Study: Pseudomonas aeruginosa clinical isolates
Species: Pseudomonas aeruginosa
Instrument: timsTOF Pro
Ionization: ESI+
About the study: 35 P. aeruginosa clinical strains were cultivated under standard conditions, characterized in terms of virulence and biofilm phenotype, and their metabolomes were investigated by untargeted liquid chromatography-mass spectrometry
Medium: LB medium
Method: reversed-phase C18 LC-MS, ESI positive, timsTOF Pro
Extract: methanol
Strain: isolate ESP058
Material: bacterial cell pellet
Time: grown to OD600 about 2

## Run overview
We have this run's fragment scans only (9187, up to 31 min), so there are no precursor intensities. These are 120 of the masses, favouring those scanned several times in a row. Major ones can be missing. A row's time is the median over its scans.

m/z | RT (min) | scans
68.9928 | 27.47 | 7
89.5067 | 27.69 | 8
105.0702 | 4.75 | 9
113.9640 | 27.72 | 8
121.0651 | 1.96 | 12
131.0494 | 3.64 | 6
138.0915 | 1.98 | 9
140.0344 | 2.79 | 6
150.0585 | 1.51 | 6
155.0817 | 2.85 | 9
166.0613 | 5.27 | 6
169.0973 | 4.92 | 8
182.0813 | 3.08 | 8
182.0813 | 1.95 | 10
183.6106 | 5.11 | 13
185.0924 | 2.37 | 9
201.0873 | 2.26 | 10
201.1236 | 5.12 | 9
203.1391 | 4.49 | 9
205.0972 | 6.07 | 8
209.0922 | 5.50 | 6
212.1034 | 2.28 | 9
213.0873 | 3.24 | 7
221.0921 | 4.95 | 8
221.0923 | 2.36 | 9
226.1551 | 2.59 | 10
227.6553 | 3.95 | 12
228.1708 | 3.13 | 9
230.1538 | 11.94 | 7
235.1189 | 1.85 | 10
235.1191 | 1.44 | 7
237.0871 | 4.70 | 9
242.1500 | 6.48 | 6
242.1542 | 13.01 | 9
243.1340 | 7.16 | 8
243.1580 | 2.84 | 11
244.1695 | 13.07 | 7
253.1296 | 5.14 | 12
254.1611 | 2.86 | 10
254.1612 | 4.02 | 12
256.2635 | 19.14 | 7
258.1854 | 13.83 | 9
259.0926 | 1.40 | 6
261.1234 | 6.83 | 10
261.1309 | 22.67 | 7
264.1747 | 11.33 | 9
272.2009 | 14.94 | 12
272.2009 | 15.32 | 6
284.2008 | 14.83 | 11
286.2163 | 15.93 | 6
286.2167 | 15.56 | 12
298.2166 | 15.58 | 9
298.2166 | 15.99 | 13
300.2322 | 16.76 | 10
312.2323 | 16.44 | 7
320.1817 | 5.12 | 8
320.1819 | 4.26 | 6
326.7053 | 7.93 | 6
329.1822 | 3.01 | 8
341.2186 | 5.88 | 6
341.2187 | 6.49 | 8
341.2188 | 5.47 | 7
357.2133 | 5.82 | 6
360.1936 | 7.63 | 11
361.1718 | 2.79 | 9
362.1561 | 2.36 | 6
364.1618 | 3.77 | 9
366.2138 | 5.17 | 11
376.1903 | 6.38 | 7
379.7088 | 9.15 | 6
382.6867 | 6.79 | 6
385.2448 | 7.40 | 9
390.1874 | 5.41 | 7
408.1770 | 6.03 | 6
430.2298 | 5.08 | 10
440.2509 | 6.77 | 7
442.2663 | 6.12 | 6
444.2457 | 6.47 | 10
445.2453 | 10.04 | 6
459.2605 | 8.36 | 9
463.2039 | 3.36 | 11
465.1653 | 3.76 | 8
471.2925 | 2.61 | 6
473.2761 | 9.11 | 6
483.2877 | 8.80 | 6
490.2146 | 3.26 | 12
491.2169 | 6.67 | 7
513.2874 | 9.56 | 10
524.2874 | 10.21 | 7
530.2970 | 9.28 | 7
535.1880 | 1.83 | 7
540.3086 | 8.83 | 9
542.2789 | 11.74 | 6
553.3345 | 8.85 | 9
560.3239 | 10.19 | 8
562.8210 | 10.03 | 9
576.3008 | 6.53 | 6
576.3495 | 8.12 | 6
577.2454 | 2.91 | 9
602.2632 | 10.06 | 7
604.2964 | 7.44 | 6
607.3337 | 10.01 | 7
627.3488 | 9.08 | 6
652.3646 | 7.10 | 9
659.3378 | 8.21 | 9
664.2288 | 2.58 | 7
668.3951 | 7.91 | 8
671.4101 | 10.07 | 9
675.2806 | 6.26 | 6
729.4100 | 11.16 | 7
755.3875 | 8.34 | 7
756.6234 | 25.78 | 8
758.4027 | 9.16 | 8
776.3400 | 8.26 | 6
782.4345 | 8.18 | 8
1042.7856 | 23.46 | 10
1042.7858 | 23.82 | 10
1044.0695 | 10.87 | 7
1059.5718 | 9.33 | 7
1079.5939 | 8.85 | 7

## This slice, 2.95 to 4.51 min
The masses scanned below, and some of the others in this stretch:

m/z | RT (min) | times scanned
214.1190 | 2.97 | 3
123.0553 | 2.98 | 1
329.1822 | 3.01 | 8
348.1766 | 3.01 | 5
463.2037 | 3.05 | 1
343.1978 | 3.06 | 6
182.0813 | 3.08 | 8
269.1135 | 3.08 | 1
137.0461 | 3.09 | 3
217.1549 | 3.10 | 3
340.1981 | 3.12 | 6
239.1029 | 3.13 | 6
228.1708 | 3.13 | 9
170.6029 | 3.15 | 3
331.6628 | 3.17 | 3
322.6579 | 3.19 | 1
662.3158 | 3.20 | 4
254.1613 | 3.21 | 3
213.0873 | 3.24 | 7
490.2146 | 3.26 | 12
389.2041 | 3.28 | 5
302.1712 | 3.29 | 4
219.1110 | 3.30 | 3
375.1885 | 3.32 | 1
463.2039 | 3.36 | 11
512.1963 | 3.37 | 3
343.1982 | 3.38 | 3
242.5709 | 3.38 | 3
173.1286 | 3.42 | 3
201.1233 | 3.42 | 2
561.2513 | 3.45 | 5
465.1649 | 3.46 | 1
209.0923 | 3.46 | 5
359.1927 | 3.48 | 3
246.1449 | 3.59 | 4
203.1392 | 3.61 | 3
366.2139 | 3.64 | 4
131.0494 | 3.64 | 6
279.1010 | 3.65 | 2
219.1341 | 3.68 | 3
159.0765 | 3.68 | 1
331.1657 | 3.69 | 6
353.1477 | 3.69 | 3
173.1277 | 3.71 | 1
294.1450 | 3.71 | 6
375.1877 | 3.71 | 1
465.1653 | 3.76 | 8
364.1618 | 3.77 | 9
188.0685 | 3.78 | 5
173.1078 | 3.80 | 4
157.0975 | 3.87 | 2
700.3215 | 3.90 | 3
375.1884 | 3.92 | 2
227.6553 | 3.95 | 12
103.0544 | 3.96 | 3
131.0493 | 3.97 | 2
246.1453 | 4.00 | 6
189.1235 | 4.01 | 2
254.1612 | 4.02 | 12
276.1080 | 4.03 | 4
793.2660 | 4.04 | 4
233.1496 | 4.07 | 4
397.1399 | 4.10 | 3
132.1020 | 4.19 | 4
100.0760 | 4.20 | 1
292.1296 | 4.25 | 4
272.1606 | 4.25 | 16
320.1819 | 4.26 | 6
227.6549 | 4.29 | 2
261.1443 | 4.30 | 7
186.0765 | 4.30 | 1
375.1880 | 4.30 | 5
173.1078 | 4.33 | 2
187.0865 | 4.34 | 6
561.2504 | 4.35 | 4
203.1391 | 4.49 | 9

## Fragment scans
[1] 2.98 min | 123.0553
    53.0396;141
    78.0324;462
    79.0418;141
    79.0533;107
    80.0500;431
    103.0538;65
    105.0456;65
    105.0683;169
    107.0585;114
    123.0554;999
Best ion formula, uncertain: C6H7N2O+. The call may need more than this one scan.

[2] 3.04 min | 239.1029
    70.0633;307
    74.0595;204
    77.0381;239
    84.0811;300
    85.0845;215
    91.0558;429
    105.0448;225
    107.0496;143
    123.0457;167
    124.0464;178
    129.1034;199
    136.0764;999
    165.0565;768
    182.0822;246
Tentatively Gly-Tyr, NCC(=O)NC(Cc1ccc(O)cc1)C(=O)O or a related isomer (C11H14N2O4, [M+H]+).

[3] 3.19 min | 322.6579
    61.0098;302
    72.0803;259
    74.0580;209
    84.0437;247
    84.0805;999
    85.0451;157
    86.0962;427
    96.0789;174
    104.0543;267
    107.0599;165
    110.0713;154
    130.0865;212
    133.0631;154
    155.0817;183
By mass alone: 110.0713 C5H8N3+, 107.0599 C6H7N2+, 86.0962 C5H12N+, 84.0805 C5H10N+, 84.0437 C4H6NO+, 72.0803 C4H10N+. No confident formula. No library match.

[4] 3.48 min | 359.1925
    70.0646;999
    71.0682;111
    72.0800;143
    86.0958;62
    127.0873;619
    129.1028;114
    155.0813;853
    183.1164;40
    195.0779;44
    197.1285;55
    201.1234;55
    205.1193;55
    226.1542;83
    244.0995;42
Likely formula C15H26N4O6 ([M+H]+, ion C15H27N4O6+). Confidence 0.96. Likely class: Polypeptides.
Structure candidates for C15H26N4O6 [M+H]+, most likely first:
CC(C)C(NC(=O)C1CCCN1C(=O)CN)C(=O)NC(CO)C(=O)O (in silico) (0.19)
none of these (0.81)
Peak formulas, by exact mass:
m/z 70.0646 C4H8N+
m/z 72.0800 C4H10N+
m/z 86.0958 C5H12N+
m/z 127.0873 C6H11N2O+
m/z 129.1028 C6H13N2O+
m/z 155.0813 C7H11N2O2+
m/z 197.1285 C10H17N2O2+
m/z 201.1234 C9H17N2O3+
m/z 205.1193 C8H17N2O4+
m/z 226.1542 C11H20N3O2+

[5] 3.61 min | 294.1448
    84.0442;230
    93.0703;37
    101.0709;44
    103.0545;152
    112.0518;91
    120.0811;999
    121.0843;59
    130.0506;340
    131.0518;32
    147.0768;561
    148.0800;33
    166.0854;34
Tentative: Phe-Gln (C14H19N3O4, [M+H]+), C(=O)(NC(CCC(N)=O)C(=O)O)C(N)Cc1ccccc1, or a close isomer. (Organic acids and derivatives / Carboxylic acids and derivatives).
Peak formulas, by exact mass:
m/z 84.0442 C4H6NO+
m/z 120.0811 C8H10N+
m/z 130.0506 C5H8NO3+
m/z 147.0768 C5H11N2O3+

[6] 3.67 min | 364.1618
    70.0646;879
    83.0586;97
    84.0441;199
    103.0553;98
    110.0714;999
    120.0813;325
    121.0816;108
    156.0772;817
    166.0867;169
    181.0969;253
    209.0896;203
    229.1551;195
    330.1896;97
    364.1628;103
Likely formula C16H21N5O5 ([M+H]+, ion C16H22N5O5+). Confidence 0.83. Likely class: Polypeptides.
Structure candidates, most likely first:
O=C1CCC(C(=O)N2CCCC2C(=O)NC(Cc2cnc[nH]2)C(=O)O)N1 as [M+H]+ (in silico) (0.17)
NC(CCC(=O)O)C(=O)N1CCCC1C(=O)NC(Cc1cnc[nH]1)C(=O)O as [M+H-H2O]+ (0.08)
O=C1CCC(C(=O)NC(CC2C=NC=N2)C(=O)N2CCCC2C(=O)O)N1 as [M+H]+ (0.03)
none of these (0.72)
Peak formulas, by exact mass:
m/z 70.0646 C4H8N+
m/z 84.0441 C4H6NO+
m/z 110.0714 C5H8N3+
m/z 120.0813 C8H10N+
m/z 156.0772 C6H10N3O2+
m/z 166.0867 C9H12NO2+
m/z 181.0969 C9H13N2O2+
m/z 364.1628 C16H22N5O5+ precursor

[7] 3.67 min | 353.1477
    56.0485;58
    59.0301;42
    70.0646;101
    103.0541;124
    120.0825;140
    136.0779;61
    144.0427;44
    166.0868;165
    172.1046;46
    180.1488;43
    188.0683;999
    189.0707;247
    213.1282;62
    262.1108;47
Best ion formula, uncertain: C18H22N2NaO4+. Confidence 0.81.
Peak formulas, by exact mass:
m/z 56.0485 C3H6N+
m/z 70.0646 C4H8N+
m/z 103.0541 C8H7+
m/z 144.0427 C7H7NNaO+
m/z 166.0868 C9H12NO2+
m/z 188.0683 C9H11NNaO2+
m/z 213.1282 C15H17O+

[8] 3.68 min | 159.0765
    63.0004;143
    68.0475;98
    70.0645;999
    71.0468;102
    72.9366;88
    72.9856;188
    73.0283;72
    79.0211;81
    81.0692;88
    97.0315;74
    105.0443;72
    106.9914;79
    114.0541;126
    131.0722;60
Likely formula C6H10N2O3 ([M+H]+, ion C6H11N2O3+). Confidence 0.96.
Peak formulas, by exact mass:
m/z 70.0645 C4H8N+
m/z 73.0283 C3H5O2+
m/z 105.0443 C6H5N2+
m/z 114.0541 C5H8NO2+

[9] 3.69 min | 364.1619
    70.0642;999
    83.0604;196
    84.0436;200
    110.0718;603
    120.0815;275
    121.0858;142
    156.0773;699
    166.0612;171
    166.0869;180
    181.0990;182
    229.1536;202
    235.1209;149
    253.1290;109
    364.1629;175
Likely formula C16H21N5O5 ([M+H]+, ion C16H22N5O5+). A better scan would help confirm this. Confidence 0.72.
Structure candidates for C16H21N5O5 [M+H]+, most likely first:
O=C1CCC(C(=O)N2CCCC2C(=O)NC(Cc2cnc[nH]2)C(=O)O)N1 (in silico) (0.08)
C=C(NC(C)=O)C(=O)N1CCCC1C(=O)NC(Cc1cnc[nH]1)C(=O)O (in silico) (0.05)
none of these (0.87)
Peak formulas, by exact mass:
m/z 83.0604 C4H7N2+
m/z 84.0436 C4H6NO+
m/z 110.0718 C5H8N3+
m/z 120.0815 C8H10N+
m/z 121.0858 C5H13O3+
m/z 156.0773 C6H10N3O2+
m/z 166.0612 C7H8N3O2+
m/z 166.0869 C9H12NO2+
m/z 235.1209 C13H17NO3+•
m/z 253.1290 C11H17N4O3+
m/z 364.1629 C16H22N5O5+ precursor

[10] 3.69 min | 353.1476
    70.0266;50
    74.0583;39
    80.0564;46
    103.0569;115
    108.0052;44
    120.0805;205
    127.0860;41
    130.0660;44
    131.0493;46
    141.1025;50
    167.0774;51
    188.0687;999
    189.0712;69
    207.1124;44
Best ion formula, uncertain: C18H22N2NaO4+. Confidence 0.81.
Peak formulas, by exact mass:
m/z 70.0266 CH5NNaO+
m/z 108.0052 C3H3NNaO2+
m/z 120.0805 C8H10N+
m/z 127.0860 C6H11N2O+
m/z 130.0660 C9H8N+
m/z 131.0493 C9H7O+
m/z 141.1025 C7H13N2O+
m/z 188.0687 C9H11NNaO2+
m/z 207.1124 C11H15N2O2+

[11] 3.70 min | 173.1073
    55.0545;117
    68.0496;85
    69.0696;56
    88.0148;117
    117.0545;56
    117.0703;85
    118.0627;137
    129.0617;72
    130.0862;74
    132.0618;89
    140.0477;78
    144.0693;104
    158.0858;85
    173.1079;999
Best ion formula, uncertain: C11H13N2+.

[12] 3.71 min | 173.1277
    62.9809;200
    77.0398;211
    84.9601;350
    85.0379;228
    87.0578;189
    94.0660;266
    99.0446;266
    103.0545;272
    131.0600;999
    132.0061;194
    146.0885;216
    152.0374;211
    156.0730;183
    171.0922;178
Best ion formula, uncertain: C8H17N2O2+. A better scan would help confirm this.

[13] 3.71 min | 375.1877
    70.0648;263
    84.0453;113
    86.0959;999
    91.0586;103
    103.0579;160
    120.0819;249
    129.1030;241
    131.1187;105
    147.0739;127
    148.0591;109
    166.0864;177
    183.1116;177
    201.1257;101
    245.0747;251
Likely formula C15H26N4O7 ([M+H]+, ion C15H27N4O7+). Confidence 0.93. Likely class: Polypeptides. A better scan would help confirm this.
Structure candidates for C15H26N4O7 [M+H]+, most likely first:
Leu-Asn-Glu, CC(C)CC(N)C(=O)NC(CC(N)=O)C(=O)NC(CCC(=O)O)C(=O)O (0.24)
Ile-Asn-Glu, CCC(C)C(N)C(=O)NC(CC(N)=O)C(=O)NC(CCC(=O)O)C(=O)O (0.05)
none of these (0.71)
Peak formulas, by exact mass:
m/z 70.0648 C4H8N+
m/z 84.0453 C4H6NO+
m/z 86.0959 C5H12N+
m/z 120.0819 C8H10N+
m/z 129.1030 C6H13N2O+
m/z 131.1187 C6H15N2O+
m/z 166.0864 C9H12NO2+
m/z 201.1257 C12H15N3+•

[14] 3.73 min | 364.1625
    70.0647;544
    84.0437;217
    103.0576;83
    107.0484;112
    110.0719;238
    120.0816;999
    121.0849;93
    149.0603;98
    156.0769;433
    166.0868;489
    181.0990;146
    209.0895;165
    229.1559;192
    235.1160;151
Likely formula C16H21N5O5 ([M+H]+, ion C16H22N5O5+). A better scan would help confirm this. Confidence 0.72.
Structure candidates for C16H21N5O5 [M+H]+, most likely first:
O=C1CCC(C(=O)N2CCCC2C(=O)NC(Cc2cnc[nH]2)C(=O)O)N1 (in silico) (0.08)
C=C(NC(C)=O)C(=O)N1CCCC1C(=O)NC(Cc1cnc[nH]1)C(=O)O (in silico) (0.05)
none of these (0.87)
Peak formulas, by exact mass:
m/z 70.0647 C4H8N+
m/z 84.0437 C4H6NO+
m/z 107.0484 C7H7O+
m/z 110.0719 C5H8N3+
m/z 120.0816 C8H10N+
m/z 149.0603 C9H9O2+
m/z 156.0769 C6H10N3O2+
m/z 166.0868 C9H12NO2+

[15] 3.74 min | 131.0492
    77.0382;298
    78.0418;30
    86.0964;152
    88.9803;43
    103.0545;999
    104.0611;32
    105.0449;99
Mass differences fit CO to 103.0545. By mass alone: 103.0545 C8H7+, 77.0382 C6H5+. No confident formula. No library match.

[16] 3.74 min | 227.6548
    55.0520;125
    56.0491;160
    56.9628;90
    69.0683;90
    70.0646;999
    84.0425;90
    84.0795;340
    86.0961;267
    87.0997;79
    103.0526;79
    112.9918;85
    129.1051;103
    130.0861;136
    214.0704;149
No confident formula. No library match.

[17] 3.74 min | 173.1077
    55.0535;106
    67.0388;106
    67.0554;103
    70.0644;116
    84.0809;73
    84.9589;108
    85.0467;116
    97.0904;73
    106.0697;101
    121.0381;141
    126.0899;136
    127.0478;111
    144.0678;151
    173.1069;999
Best ion formula, uncertain: C11H13N2+.

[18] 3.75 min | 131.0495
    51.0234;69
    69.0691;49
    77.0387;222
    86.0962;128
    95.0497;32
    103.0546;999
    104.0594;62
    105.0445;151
Mass differences fit CO to 103.0546. By mass alone: 103.0546 C8H7+, 77.0387 C6H5+, 51.0234 C4H3+. No confident formula. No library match.

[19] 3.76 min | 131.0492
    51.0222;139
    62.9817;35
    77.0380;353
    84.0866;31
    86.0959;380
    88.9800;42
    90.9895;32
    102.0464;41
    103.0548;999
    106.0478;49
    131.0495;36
Mass differences fit CO to 103.0548. By mass alone: 103.0548 C8H7+, 77.0380 C6H5+, 51.0222 C4H3+. No confident formula. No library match.

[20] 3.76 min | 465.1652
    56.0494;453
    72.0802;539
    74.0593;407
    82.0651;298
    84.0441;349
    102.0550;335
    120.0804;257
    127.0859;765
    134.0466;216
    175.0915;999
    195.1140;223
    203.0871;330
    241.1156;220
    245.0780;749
Likely formula C17H28N4O9S ([M+H]+, ion C17H29N4O9S+). Confidence 0.95. Likely class: Polypeptides.
Structure candidates for C17H28N4O9S [M+H]+, most likely first:
CSCCC(NC(=O)C(C)N)C(=O)NC(CCC(=O)O)C(=O)NC(CC(=O)O)C(=O)O (in silico) (0.17)
none of these (0.83)
Peak formulas, by exact mass:
m/z 56.0494 C3H6N+
m/z 72.0802 C4H10N+
m/z 74.0593 C3H8NO+
m/z 82.0651 C5H8N+
m/z 84.0441 C4H6NO+
m/z 102.0550 C4H8NO2+
m/z 120.0804 C8H10N+
m/z 127.0859 C6H11N2O+
m/z 245.0780 C9H13N2O6+

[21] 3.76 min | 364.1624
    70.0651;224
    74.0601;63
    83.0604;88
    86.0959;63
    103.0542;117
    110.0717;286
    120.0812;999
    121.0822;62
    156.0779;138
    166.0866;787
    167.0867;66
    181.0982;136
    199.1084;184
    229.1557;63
Likely formula C16H21N5O5 ([M+H]+, ion C16H22N5O5+). A better scan would help confirm this. Confidence 0.71.
Structure candidates for C16H21N5O5 [M+H]+, most likely first:
O=C1CCC(C(=O)N2CCCC2C(=O)NC(Cc2cnc[nH]2)C(=O)O)N1 (in silico) (0.08)
C=C(NC(C)=O)C(=O)N1CCCC1C(=O)NC(Cc1cnc[nH]1)C(=O)O (in silico) (0.05)
none of these (0.87)
Peak formulas, by exact mass:
m/z 70.0651 C4H8N+
m/z 74.0601 C3H8NO+
m/z 83.0604 C4H7N2+
m/z 86.0959 C5H12N+
m/z 103.0542 C8H7+
m/z 110.0717 C5H8N3+
m/z 120.0812 C8H10N+
m/z 166.0866 C9H12NO2+
m/z 181.0982 C9H13N2O2+
m/z 199.1084 C9H15N2O3+

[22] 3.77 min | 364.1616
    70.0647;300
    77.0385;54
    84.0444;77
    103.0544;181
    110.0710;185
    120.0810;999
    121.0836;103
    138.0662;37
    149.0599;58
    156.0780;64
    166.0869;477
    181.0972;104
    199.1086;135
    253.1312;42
Likely formula C16H21N5O5 ([M+H]+, ion C16H22N5O5+). A better scan would help confirm this. Confidence 0.72.
Structure candidates for C16H21N5O5 [M+H]+, most likely first:
O=C1CCC(C(=O)N2CCCC2C(=O)NC(Cc2cnc[nH]2)C(=O)O)N1 (in silico) (0.08)
C=C(NC(C)=O)C(=O)N1CCCC1C(=O)NC(Cc1cnc[nH]1)C(=O)O (in silico) (0.05)
none of these (0.87)
Peak formulas, by exact mass:
m/z 70.0647 C4H8N+
m/z 77.0385 C6H5+
m/z 84.0444 C4H6NO+
m/z 103.0544 C8H7+
m/z 110.0710 C5H8N3+
m/z 120.0810 C8H10N+
m/z 149.0599 C9H9O2+
m/z 166.0869 C9H12NO2+
m/z 181.0972 C9H13N2O2+
m/z 199.1086 C9H15N2O3+

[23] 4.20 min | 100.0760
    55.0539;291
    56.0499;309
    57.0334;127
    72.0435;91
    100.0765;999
Ion formula C5H10NO+; adduct and structure open. Possibly formed in the source. Confidence 1.00.
Peak formulas, by exact mass:
m/z 55.0539 C4H7+
m/z 56.0499 C3H6N+
m/z 57.0334 C3H5O+
m/z 72.0435 C3H6NO+
m/z 100.0765 C5H10NO+ precursor

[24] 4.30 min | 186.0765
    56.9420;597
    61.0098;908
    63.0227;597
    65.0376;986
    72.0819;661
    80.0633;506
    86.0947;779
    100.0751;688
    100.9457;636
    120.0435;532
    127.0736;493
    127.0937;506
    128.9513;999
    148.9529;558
Best ion formula, uncertain: C8H12NO4+. A better scan would help confirm this. Some main peaks are unassigned, so the spectrum may be mixed.

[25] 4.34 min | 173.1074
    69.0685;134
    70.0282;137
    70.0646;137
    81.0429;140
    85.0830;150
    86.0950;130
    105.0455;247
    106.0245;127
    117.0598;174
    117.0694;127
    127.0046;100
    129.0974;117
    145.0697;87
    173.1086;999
Best ion formula, uncertain: C11H13N2+.

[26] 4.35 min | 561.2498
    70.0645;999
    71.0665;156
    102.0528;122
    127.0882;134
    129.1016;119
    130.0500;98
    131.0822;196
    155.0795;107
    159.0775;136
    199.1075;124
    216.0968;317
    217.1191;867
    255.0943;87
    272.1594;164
Likely formula C22H36N6O11 ([M+H]+, ion C22H37N6O11+). A better scan would help confirm this. Confidence 0.77.
Peak formulas, by exact mass:
m/z 70.0645 C4H8N+
m/z 129.1016 C6H13N2O+
m/z 130.0500 C5H8NO3+
m/z 131.0822 C5H11N2O2+
m/z 155.0795 C5H9N5O+•
m/z 159.0775 C6H11N2O3+
m/z 199.1075 C9H15N2O3+
m/z 216.0968 C6H12N6O3+•
m/z 255.0943 C6H15N4O7+
m/z 272.1594 C10H20N6O3+•

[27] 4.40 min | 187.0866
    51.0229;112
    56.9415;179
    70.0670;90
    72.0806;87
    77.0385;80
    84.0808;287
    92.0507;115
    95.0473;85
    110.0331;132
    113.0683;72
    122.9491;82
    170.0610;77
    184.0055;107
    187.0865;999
Likely formula C11H10N2O ([M+H]+, ion C11H11N2O+).

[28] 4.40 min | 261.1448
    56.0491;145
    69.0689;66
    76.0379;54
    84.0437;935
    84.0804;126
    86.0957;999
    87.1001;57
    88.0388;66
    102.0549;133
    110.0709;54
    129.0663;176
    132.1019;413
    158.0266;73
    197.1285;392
Tentatively Glu-Leu, CC(C)CC(NC(=O)C(N)CCC(=O)O)C(=O)O or a related isomer (C11H20N2O5, [M+H]+). Confidence 0.52. Likely class: Carboxylic acids and derivatives.
Structure candidates for C11H20N2O5 [M+H]+, most likely first:
Glu-Leu, CC(C)CC(NC(=O)C(N)CCC(=O)O)C(=O)O (0.30)
glutamylisoleucine, CCC(C)C(NC(=O)C(N)CCC(=O)O)C(=O)O (0.04)
none of these (0.66)
Peak formulas, by exact mass:
m/z 56.0491 C3H6N+
m/z 84.0437 C4H6NO+
m/z 84.0804 C5H10N+
m/z 86.0957 C5H12N+
m/z 88.0388 C3H6NO2+
m/z 102.0549 C4H8NO2+
m/z 129.0663 C5H9N2O2+
m/z 132.1019 C6H14NO2+
m/z 197.1285 C10H17N2O2+

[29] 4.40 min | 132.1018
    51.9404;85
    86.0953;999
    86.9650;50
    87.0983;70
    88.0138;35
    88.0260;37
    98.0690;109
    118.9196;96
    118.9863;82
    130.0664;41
Ion formula C6H14NO2+; adduct and structure open.

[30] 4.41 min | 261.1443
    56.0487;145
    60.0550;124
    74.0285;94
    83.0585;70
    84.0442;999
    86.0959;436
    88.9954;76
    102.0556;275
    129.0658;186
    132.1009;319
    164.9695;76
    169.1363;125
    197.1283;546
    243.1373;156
Likely formula C11H20N2O5 ([M+H]+, ion C11H21N2O5+). Confidence 0.84. Likely class: Carboxylic acids and derivatives. A better scan would help confirm this.
Structure candidates for C11H20N2O5 [M+H]+, most likely first:
gamma-Glu-Ile, CCC(C)C(NC(=O)CCC(N)C(=O)O)C(=O)O (0.09)
Glu-Leu, CC(C)CC(NC(=O)C(N)CCC(=O)O)C(=O)O (0.08)
gamma-Glutamylleucine, CC(C)CC(NC(=O)CCC(N)C(=O)O)C(=O)O (0.06)
2-[[(4S)-4-amino-4-carboxybutanoyl]amino]hexanoic acid, CCCCC(NC(=O)CCC(N)C(=O)O)C(=O)O (0.04)
none of these (0.73)
Peak formulas, by exact mass:
m/z 56.0487 C3H6N+
m/z 84.0442 C4H6NO+
m/z 86.0959 C5H12N+
m/z 102.0556 C4H8NO2+
m/z 129.0658 C5H9N2O2+
m/z 197.1283 C10H17N2O2+

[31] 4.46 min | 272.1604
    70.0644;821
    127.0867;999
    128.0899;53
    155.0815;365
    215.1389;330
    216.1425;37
Tentatively Gly-Pro-Val, CC(C)C(NC(=O)C1CCCN1C(=O)CN)C(=O)O or a related isomer (C12H21N3O4, [M+H]+). Confidence 0.68. Likely class: Polypeptides.
Peak formulas, by exact mass:
m/z 70.0644 C4H8N+
m/z 127.0867 C6H11N2O+
m/z 155.0815 C7H11N2O2+
m/z 215.1389 C10H19N2O3+

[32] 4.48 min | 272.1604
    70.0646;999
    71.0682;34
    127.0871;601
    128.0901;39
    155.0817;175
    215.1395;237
Tentatively Gly-Pro-Val, CC(C)C(NC(=O)C1CCCN1C(=O)CN)C(=O)O or a related isomer (C12H21N3O4, [M+H]+). Confidence 0.67. Likely class: Polypeptides.
Peak formulas, by exact mass:
m/z 70.0646 C4H8N+
m/z 127.0871 C6H11N2O+
m/z 155.0817 C7H11N2O2+
m/z 215.1395 C10H19N2O3+

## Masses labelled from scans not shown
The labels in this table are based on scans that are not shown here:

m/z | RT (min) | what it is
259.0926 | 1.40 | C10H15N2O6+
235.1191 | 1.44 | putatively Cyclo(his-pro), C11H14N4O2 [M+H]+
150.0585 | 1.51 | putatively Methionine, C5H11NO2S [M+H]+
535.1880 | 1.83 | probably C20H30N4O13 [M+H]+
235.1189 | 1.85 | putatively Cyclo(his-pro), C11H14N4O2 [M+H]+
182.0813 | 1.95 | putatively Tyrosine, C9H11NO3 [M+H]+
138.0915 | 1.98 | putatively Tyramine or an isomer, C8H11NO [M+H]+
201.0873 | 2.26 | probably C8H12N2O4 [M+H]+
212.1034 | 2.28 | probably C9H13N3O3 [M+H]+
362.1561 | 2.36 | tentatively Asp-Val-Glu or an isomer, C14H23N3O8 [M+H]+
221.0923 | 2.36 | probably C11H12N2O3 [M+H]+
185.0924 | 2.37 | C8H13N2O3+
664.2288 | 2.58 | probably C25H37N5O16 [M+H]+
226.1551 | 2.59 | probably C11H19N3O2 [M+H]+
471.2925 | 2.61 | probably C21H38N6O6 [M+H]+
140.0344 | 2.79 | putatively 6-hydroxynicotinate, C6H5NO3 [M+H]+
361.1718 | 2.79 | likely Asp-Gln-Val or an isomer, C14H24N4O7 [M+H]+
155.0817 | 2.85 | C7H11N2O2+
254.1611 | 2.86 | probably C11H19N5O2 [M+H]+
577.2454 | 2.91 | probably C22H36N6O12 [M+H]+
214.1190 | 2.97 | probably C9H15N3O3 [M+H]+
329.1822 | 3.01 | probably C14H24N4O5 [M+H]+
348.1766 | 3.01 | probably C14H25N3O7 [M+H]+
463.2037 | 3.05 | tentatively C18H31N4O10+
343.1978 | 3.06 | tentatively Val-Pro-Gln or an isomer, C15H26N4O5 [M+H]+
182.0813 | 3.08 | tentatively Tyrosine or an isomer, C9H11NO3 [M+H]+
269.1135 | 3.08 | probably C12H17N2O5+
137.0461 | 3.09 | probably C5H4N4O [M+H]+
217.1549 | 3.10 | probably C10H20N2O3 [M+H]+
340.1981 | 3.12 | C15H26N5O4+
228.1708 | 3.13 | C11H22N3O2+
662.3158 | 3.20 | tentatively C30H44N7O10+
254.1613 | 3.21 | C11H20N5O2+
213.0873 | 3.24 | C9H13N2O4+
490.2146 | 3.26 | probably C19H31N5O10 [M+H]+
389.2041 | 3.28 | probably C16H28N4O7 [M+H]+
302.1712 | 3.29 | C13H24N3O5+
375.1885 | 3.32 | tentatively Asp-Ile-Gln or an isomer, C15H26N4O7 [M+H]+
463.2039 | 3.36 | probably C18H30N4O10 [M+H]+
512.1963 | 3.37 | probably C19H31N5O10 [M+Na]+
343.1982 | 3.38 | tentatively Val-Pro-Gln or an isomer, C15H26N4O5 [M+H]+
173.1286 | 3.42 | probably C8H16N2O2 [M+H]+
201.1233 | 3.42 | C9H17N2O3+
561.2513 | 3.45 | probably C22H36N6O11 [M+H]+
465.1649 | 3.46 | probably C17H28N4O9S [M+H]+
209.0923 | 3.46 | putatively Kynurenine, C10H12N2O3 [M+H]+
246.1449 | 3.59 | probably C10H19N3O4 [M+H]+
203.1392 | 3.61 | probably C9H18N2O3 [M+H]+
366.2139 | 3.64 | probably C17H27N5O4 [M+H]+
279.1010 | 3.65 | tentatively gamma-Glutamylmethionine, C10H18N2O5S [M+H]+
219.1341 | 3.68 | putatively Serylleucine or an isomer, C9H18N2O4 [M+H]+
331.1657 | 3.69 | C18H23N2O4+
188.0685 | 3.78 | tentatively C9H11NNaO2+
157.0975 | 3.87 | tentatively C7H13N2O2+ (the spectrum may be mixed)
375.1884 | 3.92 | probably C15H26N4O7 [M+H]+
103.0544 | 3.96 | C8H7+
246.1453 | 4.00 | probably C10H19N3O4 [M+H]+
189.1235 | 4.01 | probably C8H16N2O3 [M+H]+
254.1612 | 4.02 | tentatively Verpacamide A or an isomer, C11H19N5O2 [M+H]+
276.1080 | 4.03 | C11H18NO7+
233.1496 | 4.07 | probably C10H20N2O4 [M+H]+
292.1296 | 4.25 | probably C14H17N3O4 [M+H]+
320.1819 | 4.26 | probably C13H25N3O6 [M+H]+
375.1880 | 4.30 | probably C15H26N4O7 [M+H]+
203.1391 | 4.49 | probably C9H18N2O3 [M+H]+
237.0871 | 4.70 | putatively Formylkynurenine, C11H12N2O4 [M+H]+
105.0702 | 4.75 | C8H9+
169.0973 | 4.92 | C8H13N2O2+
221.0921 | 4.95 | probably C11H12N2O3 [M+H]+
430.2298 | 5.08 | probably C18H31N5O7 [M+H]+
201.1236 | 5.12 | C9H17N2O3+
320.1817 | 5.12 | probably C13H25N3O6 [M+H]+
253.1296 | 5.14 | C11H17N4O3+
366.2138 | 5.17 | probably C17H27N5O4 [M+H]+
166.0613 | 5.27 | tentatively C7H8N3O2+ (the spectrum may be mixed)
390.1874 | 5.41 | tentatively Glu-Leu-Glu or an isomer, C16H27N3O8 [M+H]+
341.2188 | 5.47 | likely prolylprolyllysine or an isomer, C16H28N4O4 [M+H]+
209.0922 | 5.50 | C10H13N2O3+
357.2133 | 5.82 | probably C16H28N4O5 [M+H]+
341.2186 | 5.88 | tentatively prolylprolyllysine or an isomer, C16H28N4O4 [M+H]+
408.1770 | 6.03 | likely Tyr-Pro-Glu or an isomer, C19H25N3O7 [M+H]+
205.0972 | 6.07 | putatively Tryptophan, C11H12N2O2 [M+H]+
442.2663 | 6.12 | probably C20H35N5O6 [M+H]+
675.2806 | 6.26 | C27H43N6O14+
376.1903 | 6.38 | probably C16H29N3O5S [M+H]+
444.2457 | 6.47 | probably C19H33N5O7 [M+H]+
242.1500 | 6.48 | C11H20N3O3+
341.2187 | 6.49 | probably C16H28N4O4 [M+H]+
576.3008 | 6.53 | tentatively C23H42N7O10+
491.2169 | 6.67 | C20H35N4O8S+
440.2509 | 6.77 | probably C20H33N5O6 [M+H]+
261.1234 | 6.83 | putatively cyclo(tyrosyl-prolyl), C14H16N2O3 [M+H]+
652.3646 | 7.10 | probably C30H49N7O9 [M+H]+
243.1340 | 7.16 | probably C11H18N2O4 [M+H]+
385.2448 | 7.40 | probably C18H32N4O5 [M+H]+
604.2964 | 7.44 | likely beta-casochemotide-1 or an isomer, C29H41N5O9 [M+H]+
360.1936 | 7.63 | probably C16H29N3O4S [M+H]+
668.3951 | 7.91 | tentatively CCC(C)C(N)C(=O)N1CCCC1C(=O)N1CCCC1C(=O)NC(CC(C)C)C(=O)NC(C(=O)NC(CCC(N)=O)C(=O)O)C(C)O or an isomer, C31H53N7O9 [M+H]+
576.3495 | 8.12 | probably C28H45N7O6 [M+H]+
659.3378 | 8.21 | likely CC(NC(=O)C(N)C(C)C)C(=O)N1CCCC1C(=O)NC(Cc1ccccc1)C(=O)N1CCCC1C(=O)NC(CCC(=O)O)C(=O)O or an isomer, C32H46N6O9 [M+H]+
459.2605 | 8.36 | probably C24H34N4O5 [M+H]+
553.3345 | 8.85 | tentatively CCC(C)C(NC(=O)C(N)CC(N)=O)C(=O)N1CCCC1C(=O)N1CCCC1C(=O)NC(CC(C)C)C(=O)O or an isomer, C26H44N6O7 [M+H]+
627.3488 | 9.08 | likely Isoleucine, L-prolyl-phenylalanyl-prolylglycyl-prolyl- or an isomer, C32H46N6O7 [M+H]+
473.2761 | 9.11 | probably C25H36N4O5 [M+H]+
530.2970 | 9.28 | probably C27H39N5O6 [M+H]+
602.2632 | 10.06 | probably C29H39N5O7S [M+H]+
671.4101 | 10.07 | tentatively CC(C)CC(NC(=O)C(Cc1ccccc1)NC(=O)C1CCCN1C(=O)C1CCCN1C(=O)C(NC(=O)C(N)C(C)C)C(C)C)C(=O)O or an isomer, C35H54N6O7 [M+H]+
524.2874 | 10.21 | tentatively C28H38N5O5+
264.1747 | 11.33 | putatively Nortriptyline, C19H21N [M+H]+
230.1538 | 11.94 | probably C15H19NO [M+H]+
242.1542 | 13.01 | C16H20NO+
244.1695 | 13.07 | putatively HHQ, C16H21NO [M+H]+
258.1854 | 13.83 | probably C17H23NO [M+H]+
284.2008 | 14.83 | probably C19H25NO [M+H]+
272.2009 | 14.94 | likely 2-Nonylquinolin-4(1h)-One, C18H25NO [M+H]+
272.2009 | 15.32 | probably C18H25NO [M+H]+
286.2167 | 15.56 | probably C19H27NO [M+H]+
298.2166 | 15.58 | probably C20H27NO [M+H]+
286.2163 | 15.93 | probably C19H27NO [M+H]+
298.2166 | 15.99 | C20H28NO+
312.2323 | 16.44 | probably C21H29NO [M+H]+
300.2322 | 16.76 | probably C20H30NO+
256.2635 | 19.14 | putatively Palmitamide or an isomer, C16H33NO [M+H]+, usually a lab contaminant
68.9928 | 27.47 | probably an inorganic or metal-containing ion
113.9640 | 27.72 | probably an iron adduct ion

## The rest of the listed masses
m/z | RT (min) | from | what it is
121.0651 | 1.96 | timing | probably [M+H-NH3]+ of the molecule that gives 138.0915 (putatively Tyramine or an isomer)
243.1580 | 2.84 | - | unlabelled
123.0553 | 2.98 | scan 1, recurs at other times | tentatively C6H7N2O+ (perhaps background, or a peak's tail)
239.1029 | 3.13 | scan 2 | tentatively Gly-Tyr or an isomer, C11H14N2O4 [M+H]+
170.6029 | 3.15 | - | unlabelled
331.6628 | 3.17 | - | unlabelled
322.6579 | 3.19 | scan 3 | unlabelled
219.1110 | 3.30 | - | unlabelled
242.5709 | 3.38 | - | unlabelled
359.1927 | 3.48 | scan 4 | probably C15H26N4O6 [M+H]+
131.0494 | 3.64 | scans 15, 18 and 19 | unlabelled
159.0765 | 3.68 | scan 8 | probably C6H10N2O3 [M+H]+
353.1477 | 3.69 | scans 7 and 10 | tentatively C18H22N2NaO4+
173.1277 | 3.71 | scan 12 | tentatively C8H17N2O2+
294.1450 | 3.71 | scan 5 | tentatively Phe-Gln or an isomer, C14H19N3O4 [M+H]+
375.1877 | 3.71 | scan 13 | probably C15H26N4O7 [M+H]+
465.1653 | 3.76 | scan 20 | probably C17H28N4O9S [M+H]+
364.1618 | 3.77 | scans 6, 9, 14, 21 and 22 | probably C16H21N5O5 [M+H]+
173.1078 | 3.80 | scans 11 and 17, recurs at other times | tentatively C11H13N2+ (perhaps background, or a peak's tail)
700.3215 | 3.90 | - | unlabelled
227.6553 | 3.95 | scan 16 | unlabelled
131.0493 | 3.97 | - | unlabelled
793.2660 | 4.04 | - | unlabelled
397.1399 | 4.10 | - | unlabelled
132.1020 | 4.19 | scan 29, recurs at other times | probably C6H14NO2+ (perhaps background, or a peak's tail)
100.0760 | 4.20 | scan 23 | C5H10NO+
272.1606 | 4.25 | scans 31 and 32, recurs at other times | tentatively Gly-Pro-Val or an isomer, C12H21N3O4 [M+H]+ (perhaps background, or a peak's tail)
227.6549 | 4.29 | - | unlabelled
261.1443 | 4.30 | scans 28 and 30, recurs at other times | tentatively Glu-Leu or an isomer, C11H20N2O5 [M+H]+ (perhaps background, or a peak's tail)
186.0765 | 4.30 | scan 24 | tentatively C8H12NO4+ (the spectrum may be mixed)
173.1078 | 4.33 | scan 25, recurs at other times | tentatively C11H13N2+ (perhaps background, or a peak's tail)
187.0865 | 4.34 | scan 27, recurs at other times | probably C11H10N2O [M+H]+ (perhaps background, or a peak's tail)
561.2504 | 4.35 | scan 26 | probably C22H36N6O11 [M+H]+
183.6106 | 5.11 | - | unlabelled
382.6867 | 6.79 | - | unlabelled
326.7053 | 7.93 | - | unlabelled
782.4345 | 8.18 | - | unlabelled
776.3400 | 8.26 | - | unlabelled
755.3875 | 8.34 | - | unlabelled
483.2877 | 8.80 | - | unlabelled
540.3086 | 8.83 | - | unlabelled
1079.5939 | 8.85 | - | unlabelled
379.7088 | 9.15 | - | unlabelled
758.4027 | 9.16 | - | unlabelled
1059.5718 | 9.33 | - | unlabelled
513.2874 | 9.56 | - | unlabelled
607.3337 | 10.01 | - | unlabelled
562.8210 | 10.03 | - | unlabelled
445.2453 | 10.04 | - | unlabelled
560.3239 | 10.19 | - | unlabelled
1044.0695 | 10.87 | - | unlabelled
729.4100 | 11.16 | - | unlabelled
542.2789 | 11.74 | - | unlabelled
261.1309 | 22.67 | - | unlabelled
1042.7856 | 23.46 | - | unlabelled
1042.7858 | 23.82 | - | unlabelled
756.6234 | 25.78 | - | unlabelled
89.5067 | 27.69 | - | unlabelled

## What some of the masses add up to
- At 1.98 min, 2 masses probably come from one molecule, putatively Tyramine or an isomer (C8H11NO): 138.0915 [M+H]+ and 121.0651 [M+H-NH3]+.